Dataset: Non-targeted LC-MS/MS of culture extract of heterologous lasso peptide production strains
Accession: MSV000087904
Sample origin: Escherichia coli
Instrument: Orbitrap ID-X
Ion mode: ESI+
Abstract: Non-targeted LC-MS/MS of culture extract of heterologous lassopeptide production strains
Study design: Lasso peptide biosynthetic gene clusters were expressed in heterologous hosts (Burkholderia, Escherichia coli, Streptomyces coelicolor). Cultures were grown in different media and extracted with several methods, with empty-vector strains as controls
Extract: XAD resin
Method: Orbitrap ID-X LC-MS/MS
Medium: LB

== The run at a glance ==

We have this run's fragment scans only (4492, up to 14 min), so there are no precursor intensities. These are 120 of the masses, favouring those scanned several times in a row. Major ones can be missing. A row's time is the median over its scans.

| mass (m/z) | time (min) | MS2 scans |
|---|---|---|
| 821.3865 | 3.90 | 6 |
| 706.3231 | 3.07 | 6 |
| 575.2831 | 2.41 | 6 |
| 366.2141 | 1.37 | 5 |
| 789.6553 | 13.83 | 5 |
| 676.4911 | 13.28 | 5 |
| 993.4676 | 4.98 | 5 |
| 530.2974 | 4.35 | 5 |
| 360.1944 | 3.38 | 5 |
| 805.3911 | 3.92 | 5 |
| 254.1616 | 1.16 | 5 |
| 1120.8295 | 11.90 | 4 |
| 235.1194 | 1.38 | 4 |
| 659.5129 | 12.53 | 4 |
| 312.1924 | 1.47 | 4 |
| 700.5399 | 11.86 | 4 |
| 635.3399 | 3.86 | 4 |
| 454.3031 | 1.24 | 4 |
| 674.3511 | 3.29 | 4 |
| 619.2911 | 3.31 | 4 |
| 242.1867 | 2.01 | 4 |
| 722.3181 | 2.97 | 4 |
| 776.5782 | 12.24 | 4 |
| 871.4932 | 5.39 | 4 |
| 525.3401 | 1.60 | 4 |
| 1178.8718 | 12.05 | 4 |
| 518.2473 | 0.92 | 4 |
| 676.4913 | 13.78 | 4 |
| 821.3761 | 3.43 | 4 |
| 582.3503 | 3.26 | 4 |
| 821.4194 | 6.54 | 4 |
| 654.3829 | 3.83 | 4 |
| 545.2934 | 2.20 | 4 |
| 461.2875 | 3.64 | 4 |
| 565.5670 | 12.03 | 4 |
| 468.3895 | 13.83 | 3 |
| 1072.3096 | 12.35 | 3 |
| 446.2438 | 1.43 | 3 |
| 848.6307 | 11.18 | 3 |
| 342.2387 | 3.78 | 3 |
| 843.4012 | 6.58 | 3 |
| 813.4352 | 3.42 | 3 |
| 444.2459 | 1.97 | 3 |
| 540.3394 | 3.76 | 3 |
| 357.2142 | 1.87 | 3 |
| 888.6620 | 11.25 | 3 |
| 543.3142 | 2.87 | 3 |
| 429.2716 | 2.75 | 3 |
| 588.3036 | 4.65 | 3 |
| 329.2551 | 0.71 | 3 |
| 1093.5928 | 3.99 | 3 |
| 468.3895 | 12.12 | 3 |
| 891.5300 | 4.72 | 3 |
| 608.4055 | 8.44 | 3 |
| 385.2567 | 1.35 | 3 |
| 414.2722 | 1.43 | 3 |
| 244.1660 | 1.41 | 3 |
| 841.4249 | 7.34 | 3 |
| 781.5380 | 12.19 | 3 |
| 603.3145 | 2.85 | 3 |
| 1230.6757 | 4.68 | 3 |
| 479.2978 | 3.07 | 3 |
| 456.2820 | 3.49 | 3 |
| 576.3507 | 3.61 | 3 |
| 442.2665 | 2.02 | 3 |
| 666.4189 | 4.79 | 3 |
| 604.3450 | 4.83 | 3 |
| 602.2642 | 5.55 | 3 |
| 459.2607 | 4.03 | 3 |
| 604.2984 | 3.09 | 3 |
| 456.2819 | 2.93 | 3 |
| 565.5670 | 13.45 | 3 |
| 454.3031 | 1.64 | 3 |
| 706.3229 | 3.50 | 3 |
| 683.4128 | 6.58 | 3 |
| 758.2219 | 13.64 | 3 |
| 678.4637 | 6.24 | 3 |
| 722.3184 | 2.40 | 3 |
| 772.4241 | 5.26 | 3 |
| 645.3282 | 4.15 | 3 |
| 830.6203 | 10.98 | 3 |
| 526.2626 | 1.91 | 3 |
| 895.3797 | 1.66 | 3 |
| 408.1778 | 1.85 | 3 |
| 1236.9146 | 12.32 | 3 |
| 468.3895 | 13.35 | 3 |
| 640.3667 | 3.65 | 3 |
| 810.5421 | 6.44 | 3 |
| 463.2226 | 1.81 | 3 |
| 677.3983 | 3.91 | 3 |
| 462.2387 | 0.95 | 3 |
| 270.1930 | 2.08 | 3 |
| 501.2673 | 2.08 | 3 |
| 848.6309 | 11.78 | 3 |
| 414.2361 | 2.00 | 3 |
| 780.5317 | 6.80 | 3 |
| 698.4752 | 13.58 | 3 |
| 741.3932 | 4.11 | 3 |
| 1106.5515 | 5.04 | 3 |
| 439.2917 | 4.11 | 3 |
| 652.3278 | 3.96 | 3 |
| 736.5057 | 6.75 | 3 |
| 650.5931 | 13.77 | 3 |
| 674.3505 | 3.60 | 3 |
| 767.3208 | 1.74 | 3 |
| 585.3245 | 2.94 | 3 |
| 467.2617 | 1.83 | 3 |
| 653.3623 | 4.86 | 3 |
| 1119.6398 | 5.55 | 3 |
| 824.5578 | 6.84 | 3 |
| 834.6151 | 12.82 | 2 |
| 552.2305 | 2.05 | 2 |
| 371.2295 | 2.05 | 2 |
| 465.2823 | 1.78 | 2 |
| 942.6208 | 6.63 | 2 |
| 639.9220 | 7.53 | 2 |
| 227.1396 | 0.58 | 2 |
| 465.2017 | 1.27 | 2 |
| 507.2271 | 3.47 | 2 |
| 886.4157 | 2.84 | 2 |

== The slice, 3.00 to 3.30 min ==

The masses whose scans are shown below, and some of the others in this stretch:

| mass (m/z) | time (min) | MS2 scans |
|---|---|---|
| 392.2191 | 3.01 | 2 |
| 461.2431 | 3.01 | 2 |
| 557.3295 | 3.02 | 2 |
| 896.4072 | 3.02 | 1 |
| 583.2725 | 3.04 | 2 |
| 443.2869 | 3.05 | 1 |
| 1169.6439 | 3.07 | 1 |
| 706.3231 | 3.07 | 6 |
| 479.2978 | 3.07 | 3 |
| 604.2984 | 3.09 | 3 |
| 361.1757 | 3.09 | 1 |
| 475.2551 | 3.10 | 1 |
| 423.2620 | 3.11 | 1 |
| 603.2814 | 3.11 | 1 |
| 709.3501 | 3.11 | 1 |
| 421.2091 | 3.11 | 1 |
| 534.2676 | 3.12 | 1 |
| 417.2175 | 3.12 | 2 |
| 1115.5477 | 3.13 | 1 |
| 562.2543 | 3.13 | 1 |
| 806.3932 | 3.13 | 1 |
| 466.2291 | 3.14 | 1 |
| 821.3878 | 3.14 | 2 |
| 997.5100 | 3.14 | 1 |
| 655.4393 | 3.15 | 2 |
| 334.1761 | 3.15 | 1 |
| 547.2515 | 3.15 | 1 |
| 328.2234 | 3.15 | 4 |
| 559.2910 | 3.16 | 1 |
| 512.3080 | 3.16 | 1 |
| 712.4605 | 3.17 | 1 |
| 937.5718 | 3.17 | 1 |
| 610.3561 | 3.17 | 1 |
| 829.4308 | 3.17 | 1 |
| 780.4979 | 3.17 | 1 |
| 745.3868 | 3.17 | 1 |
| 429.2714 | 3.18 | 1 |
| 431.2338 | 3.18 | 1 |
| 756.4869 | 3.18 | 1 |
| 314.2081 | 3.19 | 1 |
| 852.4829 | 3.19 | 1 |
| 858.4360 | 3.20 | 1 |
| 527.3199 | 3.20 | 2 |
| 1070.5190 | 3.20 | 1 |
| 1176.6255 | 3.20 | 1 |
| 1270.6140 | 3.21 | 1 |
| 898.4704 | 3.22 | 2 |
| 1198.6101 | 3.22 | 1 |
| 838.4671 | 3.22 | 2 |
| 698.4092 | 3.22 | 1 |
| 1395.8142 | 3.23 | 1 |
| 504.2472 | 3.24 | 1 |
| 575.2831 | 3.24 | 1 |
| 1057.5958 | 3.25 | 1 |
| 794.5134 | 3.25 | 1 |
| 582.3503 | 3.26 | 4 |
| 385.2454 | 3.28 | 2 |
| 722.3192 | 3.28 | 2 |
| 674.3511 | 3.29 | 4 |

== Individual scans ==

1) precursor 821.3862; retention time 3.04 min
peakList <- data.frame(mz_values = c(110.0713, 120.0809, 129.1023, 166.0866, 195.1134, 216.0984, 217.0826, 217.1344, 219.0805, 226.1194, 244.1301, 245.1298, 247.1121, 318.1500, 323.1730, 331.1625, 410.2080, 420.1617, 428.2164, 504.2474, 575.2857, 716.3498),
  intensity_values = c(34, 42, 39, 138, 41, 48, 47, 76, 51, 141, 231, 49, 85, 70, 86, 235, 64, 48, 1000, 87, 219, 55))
Tentative composition C37H57N8O11S+. This spectrum alone may not be enough to confirm it. Confidence 0.57.
Ranked candidates for C37H56N8O11S [M+H]+:
- CCC(C)C(NC(=O)C1CCCN1C(=O)C(CCSC)NC(=O)C(N)CC(=O)O)C(=O)NC(CCC(N)=O)C(=O)NC(C)C(=O)NC(Cc1ccccc1)C(=O)O, p=11%
- other, p=89%

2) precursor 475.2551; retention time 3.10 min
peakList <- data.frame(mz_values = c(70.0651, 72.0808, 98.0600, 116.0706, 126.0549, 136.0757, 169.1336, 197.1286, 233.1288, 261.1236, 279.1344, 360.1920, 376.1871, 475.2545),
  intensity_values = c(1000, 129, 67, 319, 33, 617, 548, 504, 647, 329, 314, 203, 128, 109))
Fragments: 261.1236 C14H17N2O3+, 233.1288 C13H17N2O2+, 197.1286 C10H17N2O2+, 169.1336 C9H17N2O+, 136.0757 C8H10NO+, 70.0651 C4H8N+. C24H35N4O6+; most likely C24H34N4O6 as [M+H]+. No structure assigned. Confidence 0.97. Class: Polypeptides.
Ranked candidates for C24H34N4O6 [M+H]+:
- CC(C)C(N)C(=O)N1CCCC1C(=O)NC(Cc1ccc(O)cc1)C(=O)N1CCCC1C(=O)O (in silico), p=23%
- other, p=77%

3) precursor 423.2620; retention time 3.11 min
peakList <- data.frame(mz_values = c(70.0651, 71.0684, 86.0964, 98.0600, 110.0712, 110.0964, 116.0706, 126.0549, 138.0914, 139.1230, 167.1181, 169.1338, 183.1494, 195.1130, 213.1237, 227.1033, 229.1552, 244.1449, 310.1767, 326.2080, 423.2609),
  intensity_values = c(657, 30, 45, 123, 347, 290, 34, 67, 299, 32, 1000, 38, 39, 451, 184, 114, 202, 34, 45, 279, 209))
C21H35N4O5+; most likely C21H34N4O5 as [M+H]+. No structure assigned. A better scan would help confirm this. Confidence 0.84.
Ranked candidates for C21H34N4O5 [M+H]+:
- CC(C)CC(NC(=O)C1CCCN1)C(=O)N1CCCC1C(=O)N1CCCC1C(=O)O (in silico), p=6%
- CCC(C)C(NC(=O)C1CCCN1)C(=O)N1CCCC1C(=O)N1CCCC1C(=O)O (in silico), p=5%
- other, p=89%

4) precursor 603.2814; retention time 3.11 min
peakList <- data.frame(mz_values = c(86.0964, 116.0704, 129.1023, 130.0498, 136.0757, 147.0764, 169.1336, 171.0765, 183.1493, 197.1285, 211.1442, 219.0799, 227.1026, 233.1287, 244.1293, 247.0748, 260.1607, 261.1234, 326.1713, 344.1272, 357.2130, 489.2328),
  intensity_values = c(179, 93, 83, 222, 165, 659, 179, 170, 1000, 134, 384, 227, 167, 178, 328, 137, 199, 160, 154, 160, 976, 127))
Assigned ions: 183.1493 C10H19N2O+, 147.0764 C5H11N2O3+. C25H43N6O9S+; most likely C25H42N6O9S as [M+H]+. No structure assigned. Confidence 0.96. Class: Polypeptides.
Ranked candidates for C25H42N6O9S [M+H]+:
- CSCCC(NC(=O)C(N)CC(=O)O)C(=O)N1CCCC1C(=O)NC(CC(C)C)C(=O)NC(CCC(N)=O)C(=O)O (in silico), p=7%
- CCC(C)C(NC(=O)C1CCCN1C(=O)C(CCSC)NC(=O)C(N)CC(=O)O)C(=O)NC(CCC(N)=O)C(=O)O (in silico), p=4%
- other, p=89%

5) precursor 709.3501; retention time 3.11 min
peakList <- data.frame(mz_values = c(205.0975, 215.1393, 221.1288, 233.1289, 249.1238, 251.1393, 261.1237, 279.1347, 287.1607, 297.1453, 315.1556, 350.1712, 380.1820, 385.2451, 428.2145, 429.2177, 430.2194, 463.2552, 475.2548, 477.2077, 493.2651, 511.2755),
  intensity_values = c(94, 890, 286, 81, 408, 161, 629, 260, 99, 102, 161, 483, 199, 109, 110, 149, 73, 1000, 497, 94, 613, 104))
Neutral losses: C12H20O10 to 385.2451. Ranked ion formulas (unconfirmed): C42H49N2O8+ 0.13.

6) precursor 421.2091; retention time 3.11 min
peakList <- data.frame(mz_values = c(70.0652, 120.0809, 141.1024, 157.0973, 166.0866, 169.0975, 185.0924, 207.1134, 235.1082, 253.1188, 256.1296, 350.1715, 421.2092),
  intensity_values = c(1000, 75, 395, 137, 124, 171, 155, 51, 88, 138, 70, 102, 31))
Peaks explained: 141.1024 C7H13N2O+, 70.0652 C4H8N+. C20H29N4O6+; most likely C20H28N4O6 as [M+H]+. No structure assigned. Confidence 1.00. Class: Polypeptides.
Ranked candidates for C20H28N4O6 [M+H]+:
- CC(N)C(=O)N1CCCC1C(=O)NC(CO)C(=O)NC(Cc1ccccc1)C(=O)O (in silico), p=22%
- other, p=78%

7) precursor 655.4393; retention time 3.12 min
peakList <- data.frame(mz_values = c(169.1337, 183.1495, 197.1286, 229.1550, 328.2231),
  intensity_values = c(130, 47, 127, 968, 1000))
Composition C32H59N6O8+; not identified further. Confidence 0.99.

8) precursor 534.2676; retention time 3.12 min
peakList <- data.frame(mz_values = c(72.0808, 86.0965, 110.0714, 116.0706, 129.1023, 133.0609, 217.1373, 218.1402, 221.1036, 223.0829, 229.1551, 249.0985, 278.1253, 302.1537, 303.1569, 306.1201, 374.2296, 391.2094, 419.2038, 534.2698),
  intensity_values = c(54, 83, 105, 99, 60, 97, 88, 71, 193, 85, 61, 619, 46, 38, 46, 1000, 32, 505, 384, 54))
Peaks explained: 419.2038 C19H27N6O5+, 391.2094 C18H27N6O4+, 306.1201 C13H16N5O4+, 249.0985 C11H13N4O3+, 221.1036 C10H13N4O2+, 110.0714 C5H8N3+. C24H36N7O7+; most likely C24H35N7O7 as [M+H]+. No structure assigned. Confidence 0.97. Class: Polypeptides.
Ranked candidates for C24H35N7O7 [M+H]+:
- CCC(C)C(NC(=O)CNC(=O)C(Cc1cnc[nH]1)NC(=O)C1CCC(=O)N1)C(=O)N1CCCC1C(=O)O (in silico), p=7%
- CC(C)CC(NC(=O)CNC(=O)C(Cc1cnc[nH]1)NC(=O)C1CCC(=O)N1)C(=O)N1CCCC1C(=O)O (in silico), p=3%
- other, p=90%

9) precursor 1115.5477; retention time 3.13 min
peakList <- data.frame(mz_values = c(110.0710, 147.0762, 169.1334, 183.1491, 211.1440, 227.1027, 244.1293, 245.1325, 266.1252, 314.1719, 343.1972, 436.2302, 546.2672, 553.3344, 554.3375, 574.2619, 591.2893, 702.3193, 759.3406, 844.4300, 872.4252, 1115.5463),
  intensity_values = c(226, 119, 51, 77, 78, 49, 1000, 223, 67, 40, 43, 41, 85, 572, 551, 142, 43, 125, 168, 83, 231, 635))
By mass alone: 169.1334 C9H17N2O+, 147.0762 C5H11N2O3+, 110.0710 C5H8N3+. Commonly read as 110.0710 (histidine immonium), though other structures fit.

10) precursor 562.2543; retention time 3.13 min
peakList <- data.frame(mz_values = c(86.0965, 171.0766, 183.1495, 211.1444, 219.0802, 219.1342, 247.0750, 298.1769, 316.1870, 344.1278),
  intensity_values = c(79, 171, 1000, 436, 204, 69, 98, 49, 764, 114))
Fragments: 344.1278 C14H22N3O5S+, 316.1870 C14H26N3O5+, 211.1444 C11H19N2O2+, 183.1495 C10H19N2O+, 171.0766 C7H11N2O3+, 86.0965 C5H12N+. C23H40N5O9S+; most likely C23H39N5O9S as [M+H]+. No structure assigned. Confidence 1.00. Class: Polypeptides.
Ranked candidates for C23H39N5O9S [M+H]+:
- CCC(C)C(NC(=O)C1CCCN1C(=O)C(CCSC)NC(=O)C(N)CC(=O)O)C(=O)NC(CO)C(=O)O (in silico), p=11%
- CSCCC(NC(=O)C(N)CC(=O)O)C(=O)N1CCCC1C(=O)NC(CC(C)C)C(=O)NC(CO)C(=O)O (in silico), p=6%
- other, p=83%

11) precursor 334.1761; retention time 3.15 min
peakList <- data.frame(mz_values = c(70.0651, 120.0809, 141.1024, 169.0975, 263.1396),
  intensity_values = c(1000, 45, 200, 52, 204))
Assigned ions: 263.1396 C14H19N2O3+, 169.0975 C8H13N2O2+, 141.1024 C7H13N2O+, 70.0651 C4H8N+. [M+H]+ of C17H23N3O4; probably Ala-Pro-Phe, CC(N)C(=O)N1CCCC1C(=O)NC(Cc1ccccc1)C(=O)O or a near isomer. Confidence 0.75. Class: Polypeptides.

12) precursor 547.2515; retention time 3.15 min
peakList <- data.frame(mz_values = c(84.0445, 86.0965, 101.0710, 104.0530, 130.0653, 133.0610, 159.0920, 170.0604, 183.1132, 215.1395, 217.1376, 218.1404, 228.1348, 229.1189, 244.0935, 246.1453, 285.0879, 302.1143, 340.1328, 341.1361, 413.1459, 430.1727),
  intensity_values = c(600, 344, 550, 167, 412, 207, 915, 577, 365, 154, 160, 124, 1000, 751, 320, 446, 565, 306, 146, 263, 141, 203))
Assigned ions: 228.1348 C10H18N3O3+, 159.0920 C10H11N2+. C25H35N6O8+; most likely C25H34N6O8 as [M+H]+. No structure assigned. Confidence 0.97. Class: Polypeptides.
Ranked candidates for C25H34N6O8 [M+H]+:
- CC(C)C(NC(=O)C(CCC(N)=O)NC(=O)C(CC(=O)O)NC(=O)C(N)Cc1c[nH]c2ccccc12)C(=O)O (in silico), p=22%
- other, p=78%

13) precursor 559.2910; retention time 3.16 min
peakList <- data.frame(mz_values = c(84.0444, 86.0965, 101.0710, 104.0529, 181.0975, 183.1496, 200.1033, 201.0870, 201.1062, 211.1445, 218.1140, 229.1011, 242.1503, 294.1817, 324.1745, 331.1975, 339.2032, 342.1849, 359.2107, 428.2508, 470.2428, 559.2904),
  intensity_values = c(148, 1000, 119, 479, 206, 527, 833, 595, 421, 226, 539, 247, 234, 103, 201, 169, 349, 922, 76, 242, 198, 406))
Assigned product ions: 342.1849 C16H28N3O3S+, 86.0965 C5H12N+. C24H43N6O7S+; most likely C24H42N6O7S as [M+H]+. No structure assigned. Confidence 1.00. Class: Polypeptides.
Ranked candidates for C24H42N6O7S [M+H]+:
- CCC(C)C(NC(=O)C1CCCN1C(=O)C(N)CCSC)C(=O)NC(CCC(N)=O)C(=O)NC(C)C(=O)O, p=29%
- CSCCC(N)C(=O)N1CCCC1C(=O)NC(CC(C)C)C(=O)NC(CCC(N)=O)C(=O)NC(C)C(=O)O (in silico), p=5%
- other, p=66%

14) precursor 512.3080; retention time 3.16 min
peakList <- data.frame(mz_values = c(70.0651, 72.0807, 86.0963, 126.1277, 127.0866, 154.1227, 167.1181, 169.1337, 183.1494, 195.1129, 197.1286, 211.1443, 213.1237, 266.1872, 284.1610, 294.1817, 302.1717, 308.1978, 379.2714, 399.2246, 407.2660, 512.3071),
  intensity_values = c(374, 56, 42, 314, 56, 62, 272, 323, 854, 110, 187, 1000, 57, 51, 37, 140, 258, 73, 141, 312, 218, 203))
Fragments: 211.1443 C11H19N2O2+, 183.1494 C10H19N2O+, 70.0651 C4H8N+. C24H42N5O7+; most likely C24H41N5O7 as [M+H]+. No structure assigned. Confidence 0.99. Class: Polypeptides.

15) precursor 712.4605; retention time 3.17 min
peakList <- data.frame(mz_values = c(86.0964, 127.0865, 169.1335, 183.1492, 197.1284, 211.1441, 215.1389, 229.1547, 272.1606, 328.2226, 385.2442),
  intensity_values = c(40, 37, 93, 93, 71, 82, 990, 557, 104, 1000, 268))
Assigned product ions: 328.2226 C16H30N3O4+, 272.1606 C12H22N3O4+, 229.1547 C11H21N2O3+, 215.1389 C10H19N2O3+. C34H62N7O9+; most likely C34H61N7O9 as [M+H]+. No structure assigned. Confidence 0.77.

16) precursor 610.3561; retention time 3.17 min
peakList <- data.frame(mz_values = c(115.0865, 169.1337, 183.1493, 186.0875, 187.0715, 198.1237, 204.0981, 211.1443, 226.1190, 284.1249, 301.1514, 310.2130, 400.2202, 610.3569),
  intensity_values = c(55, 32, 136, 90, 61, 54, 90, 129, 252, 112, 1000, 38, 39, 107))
Fragment formulas: 301.1514 C12H21N4O5+, 226.1190 C10H16N3O3+, 211.1443 C11H19N2O2+, 204.0981 C7H14N3O4+, 186.0875 C7H12N3O3+, 183.1493 C10H19N2O+. C28H48N7O8+; most likely C28H47N7O8 as [M+H]+. No structure assigned. Confidence 0.95. Class: Polypeptides.

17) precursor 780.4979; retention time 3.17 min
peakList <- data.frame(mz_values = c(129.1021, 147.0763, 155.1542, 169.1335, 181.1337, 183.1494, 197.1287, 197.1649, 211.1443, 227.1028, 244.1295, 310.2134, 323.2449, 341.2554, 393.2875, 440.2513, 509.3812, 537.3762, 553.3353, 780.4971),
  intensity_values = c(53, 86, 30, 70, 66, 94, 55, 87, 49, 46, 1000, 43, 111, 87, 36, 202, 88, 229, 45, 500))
C37H66N9O9+; most likely C37H65N9O9 as [M+H]+. No structure assigned. Confidence 0.97. Class: Polypeptides.
Ranked candidates for C37H65N9O9 [M+H]+:
- CC(C)CC(NC(=O)C(NC(=O)C(N)CCCCN)C(C)C)C(=O)N1CCCC1C(=O)NC(C(=O)N1CCCC1C(=O)NC(CCC(N)=O)C(=O)O)C(C)C, p=48%
- other, p=52%

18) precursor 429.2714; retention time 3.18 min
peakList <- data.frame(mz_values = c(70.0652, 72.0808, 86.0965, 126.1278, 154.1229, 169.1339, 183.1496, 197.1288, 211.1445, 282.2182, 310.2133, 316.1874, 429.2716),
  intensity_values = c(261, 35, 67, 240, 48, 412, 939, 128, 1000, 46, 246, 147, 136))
C20H37N4O6+; most likely C20H36N4O6 as [M+H]+. No structure assigned. Confidence 0.92. Class: Polypeptides. A better scan would help confirm this.
Ranked candidates for C20H36N4O6 [M+H]+:
- CCC(C)C(NC(=O)C1CCCN1C(=O)C(N)C(C)C)C(=O)NC(C(=O)O)C(C)O (in silico), p=7%
- CC(C)CC(NC(=O)C1CCCN1C(=O)C(N)C(C)C)C(=O)NC(C(=O)O)C(C)O (in silico), p=4%
- other, p=89%

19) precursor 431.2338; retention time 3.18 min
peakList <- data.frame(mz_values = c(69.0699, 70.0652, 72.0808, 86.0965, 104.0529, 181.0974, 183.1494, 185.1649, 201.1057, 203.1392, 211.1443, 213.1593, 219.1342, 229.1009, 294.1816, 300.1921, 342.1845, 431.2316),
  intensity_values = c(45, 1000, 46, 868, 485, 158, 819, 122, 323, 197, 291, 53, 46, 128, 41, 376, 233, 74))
Fragment formulas: 183.1494 C10H19N2O+, 104.0529 C4H10NS+, 86.0965 C5H12N+, 70.0652 C4H8N+. C19H35N4O5S+; most likely C19H34N4O5S as [M+H]+. No structure assigned. Confidence 0.99. Class: Polypeptides.
Ranked candidates for C19H34N4O5S [M+H]+:
- CSCCC(N)C(=O)N1CCCC1C(=O)NC(CC(C)C)C(=O)NC(C)C(=O)O (in silico), p=6%
- CCC(C)C(NC(=O)C1CCCN1C(=O)C(N)CCSC)C(=O)NC(C)C(=O)O (in silico), p=4%
- other, p=90%

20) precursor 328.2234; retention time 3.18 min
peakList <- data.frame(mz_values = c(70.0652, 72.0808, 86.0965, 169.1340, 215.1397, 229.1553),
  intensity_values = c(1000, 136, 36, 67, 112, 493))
Assigned ions: 229.1553 C11H21N2O3+, 70.0652 C4H8N+. Tentatively Diprotin B, CC(C)CC(NC(=O)C1CCCN1C(=O)C(N)C(C)C)C(=O)O or a related isomer (C16H29N3O4, [M+H]+). Confidence 0.52.
Ranked candidates for C16H29N3O4 [M+H]+:
- Diprotin B, CC(C)CC(NC(=O)C1CCCN1C(=O)C(N)C(C)C)C(=O)O, p=30%
- CCC(C)C(NC(=O)C1CCCN1C(=O)C(N)C(C)C)C(=O)O, p=11%
- other, p=59%

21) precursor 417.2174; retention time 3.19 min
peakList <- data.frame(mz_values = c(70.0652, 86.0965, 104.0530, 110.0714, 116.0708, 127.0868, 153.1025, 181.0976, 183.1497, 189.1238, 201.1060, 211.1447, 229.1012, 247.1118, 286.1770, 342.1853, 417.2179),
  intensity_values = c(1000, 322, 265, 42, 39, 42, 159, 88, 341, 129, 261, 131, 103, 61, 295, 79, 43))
Assigned ions: 183.1497 C10H19N2O+, 70.0652 C4H8N+. C18H33N4O5S+; most likely C18H32N4O5S as [M+H]+. No structure assigned. Confidence 0.95. Class: Polypeptides.
Ranked candidates for C18H32N4O5S [M+H]+:
- CSCCC(N)C(=O)N1CCCC1C(=O)NC(CC(C)C)C(=O)NCC(=O)O (in silico), p=6%
- CCC(C)C(NC(=O)C1CCCN1C(=O)C(N)CCSC)C(=O)NCC(=O)O (in silico), p=4%
- other, p=90%

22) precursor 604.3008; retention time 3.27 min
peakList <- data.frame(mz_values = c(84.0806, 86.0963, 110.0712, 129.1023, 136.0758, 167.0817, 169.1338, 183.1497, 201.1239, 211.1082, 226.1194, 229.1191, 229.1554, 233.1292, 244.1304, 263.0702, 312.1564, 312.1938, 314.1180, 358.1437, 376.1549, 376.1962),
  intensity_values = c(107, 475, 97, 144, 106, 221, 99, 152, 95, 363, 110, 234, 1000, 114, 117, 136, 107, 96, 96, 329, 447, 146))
Tentative composition C29H42N5O9+. A better scan would help confirm this. Confidence 0.69.

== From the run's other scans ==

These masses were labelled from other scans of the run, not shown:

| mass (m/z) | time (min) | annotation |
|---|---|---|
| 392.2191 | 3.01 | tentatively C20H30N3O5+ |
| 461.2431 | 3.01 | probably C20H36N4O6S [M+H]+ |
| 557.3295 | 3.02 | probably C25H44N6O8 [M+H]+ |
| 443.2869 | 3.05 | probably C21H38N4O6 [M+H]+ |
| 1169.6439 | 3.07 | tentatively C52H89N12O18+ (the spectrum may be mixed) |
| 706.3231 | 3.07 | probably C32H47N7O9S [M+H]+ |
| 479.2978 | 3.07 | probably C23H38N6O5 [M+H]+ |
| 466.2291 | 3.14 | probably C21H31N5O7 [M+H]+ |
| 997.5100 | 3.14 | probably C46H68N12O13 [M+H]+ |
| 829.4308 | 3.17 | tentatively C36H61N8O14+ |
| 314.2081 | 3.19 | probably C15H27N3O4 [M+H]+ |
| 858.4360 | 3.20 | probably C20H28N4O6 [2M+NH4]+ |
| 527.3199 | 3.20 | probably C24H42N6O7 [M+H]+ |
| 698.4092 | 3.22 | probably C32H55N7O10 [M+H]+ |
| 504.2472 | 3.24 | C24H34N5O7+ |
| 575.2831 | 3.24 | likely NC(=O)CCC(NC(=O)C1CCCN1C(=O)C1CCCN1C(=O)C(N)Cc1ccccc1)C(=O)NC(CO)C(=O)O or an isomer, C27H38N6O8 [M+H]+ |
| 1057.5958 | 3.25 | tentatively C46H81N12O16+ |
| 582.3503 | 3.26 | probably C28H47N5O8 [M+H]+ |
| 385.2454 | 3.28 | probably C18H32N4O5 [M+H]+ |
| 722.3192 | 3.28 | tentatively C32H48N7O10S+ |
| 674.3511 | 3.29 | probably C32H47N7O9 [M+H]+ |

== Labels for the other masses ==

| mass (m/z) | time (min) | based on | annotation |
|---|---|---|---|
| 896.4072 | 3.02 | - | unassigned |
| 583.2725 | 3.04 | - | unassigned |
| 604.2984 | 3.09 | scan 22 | tentatively C29H42N5O9+ |
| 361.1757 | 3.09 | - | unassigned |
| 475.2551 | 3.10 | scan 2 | probably C24H34N4O6 [M+H]+ |
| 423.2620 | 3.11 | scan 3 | probably C21H34N4O5 [M+H]+ |
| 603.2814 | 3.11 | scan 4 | probably C25H42N6O9S [M+H]+ |
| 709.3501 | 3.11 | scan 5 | unassigned |
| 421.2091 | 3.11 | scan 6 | probably C20H28N4O6 [M+H]+ |
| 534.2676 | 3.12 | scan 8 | probably C24H35N7O7 [M+H]+ |
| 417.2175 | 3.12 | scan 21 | probably C18H32N4O5S [M+H]+ |
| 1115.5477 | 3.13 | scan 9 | unassigned |
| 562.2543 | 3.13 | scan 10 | probably C23H39N5O9S [M+H]+ |
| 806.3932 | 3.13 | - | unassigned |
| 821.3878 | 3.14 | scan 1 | tentatively C37H57N8O11S+ |
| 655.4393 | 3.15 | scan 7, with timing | probably [2M+H]+ of the molecule that gives 328.2234 (tentatively Diprotin B or an isomer) |
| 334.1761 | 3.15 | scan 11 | likely Ala-Pro-Phe or an isomer, C17H23N3O4 [M+H]+ |
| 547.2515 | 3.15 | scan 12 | probably C25H34N6O8 [M+H]+ |
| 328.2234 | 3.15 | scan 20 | tentatively Diprotin B or an isomer, C16H29N3O4 [M+H]+ |
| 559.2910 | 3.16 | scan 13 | probably C24H42N6O7S [M+H]+ |
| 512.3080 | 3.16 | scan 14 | probably C24H41N5O7 [M+H]+ |
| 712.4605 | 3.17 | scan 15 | probably C34H61N7O9 [M+H]+ |
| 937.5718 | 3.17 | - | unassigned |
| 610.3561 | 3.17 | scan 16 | probably C28H47N7O8 [M+H]+ |
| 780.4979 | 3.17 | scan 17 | probably C37H65N9O9 [M+H]+ |
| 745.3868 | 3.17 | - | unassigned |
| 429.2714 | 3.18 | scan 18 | probably C20H36N4O6 [M+H]+ |
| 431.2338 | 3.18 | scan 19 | probably C19H34N4O5S [M+H]+ |
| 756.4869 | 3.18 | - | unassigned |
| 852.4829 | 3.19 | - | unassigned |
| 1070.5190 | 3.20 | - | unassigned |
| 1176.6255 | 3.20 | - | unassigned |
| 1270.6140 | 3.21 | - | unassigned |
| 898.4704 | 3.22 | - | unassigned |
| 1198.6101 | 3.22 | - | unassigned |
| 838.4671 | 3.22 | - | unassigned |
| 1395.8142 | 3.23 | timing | probably [2M+H]+ of the molecule that gives 698.4092 (C32H55N7O10) |
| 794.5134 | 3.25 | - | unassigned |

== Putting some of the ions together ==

- At 3.15 min, 2 masses probably come from one molecule, tentatively Diprotin B or an isomer (C16H29N3O4): 328.2234 [M+H]+ and 655.4393 [2M+H]+.
- At 3.22 min, 2 masses probably come from one molecule, C32H55N7O10: 698.4092 [M+H]+ and 1395.8142 [2M+H]+.